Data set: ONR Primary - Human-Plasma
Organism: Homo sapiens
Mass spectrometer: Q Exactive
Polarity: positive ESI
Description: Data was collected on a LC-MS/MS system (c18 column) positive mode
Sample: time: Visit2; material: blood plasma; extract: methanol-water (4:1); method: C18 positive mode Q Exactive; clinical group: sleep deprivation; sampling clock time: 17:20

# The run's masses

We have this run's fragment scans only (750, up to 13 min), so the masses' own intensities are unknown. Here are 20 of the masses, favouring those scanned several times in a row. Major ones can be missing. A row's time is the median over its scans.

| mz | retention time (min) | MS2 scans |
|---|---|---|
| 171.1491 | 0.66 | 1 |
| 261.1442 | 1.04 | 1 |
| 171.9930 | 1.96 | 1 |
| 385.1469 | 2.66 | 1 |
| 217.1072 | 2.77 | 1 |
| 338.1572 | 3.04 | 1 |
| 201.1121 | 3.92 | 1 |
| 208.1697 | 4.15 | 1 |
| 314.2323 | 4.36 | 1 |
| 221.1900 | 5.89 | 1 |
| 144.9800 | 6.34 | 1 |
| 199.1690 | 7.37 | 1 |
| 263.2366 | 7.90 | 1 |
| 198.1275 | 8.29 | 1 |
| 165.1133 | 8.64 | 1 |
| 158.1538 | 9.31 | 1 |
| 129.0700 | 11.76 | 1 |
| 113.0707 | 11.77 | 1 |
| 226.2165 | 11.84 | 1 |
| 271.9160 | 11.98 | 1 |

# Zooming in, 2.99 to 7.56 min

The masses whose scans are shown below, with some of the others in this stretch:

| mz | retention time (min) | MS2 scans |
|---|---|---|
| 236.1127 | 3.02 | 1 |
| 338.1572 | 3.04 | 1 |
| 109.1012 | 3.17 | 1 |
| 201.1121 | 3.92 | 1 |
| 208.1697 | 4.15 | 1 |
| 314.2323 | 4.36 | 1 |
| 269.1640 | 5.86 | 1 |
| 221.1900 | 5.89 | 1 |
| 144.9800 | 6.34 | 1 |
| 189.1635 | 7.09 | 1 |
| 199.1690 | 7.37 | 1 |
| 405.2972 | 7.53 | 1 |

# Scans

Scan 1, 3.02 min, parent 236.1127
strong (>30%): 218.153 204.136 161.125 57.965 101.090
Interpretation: Tentative composition C9H18NO6+.

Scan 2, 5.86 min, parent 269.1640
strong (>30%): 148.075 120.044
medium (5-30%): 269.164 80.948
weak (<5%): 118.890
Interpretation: Likely 1,3-diethyldiphenylurea, CCN(C(=O)N(CC)c1ccccc1)c1ccccc1 or a close isomer (C17H20N2O, [M+H]+). Class: Benzene and substituted derivatives.
Ranked candidates for C17H20N2O [M+H]+: 1,3-diethyldiphenylurea, CCN(C(=O)N(CC)c1ccccc1)c1ccccc1 0.44 | Michler`s ketone, CN(C)c1ccc(C(=O)c2ccc(N(C)C)cc2)cc1 0.04 | 4-(ethylamino)-N-(4-ethylphenyl)benzamide, CCNc1ccc(C(=O)Nc2ccc(CC)cc2)cc1 0.04 | other 0.48
Peaks: 120.044 C7H6NO+ | 148.075 C9H10NO+ | 269.164 C17H21N2O+ (precursor)

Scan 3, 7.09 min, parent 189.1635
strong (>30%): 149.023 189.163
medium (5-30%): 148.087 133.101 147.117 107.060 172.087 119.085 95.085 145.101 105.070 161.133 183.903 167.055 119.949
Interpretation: The ion is C14H21+. This scan alone may not settle the call.

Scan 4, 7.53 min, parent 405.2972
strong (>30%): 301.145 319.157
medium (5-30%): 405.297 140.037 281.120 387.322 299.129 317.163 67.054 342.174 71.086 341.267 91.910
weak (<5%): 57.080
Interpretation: Low-mass fragments fit 71.086 C5H11+, 67.054 C5H7+.

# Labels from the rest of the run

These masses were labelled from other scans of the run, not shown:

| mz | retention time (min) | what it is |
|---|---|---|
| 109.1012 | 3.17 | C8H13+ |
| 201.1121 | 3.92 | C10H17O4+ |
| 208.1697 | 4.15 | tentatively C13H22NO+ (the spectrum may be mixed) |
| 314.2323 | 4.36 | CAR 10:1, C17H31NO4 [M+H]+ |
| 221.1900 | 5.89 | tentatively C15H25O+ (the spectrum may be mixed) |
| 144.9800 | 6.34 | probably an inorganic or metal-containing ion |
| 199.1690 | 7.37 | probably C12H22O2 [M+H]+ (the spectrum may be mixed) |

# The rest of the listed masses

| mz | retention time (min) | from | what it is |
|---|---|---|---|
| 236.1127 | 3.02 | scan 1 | tentatively C9H18NO6+ |
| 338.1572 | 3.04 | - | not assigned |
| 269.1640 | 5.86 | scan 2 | likely 1,3-diethyldiphenylurea or an isomer, C17H20N2O [M+H]+, usually a lab contaminant |
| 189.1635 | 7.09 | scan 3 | probably C14H21+ |
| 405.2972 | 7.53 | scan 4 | not assigned |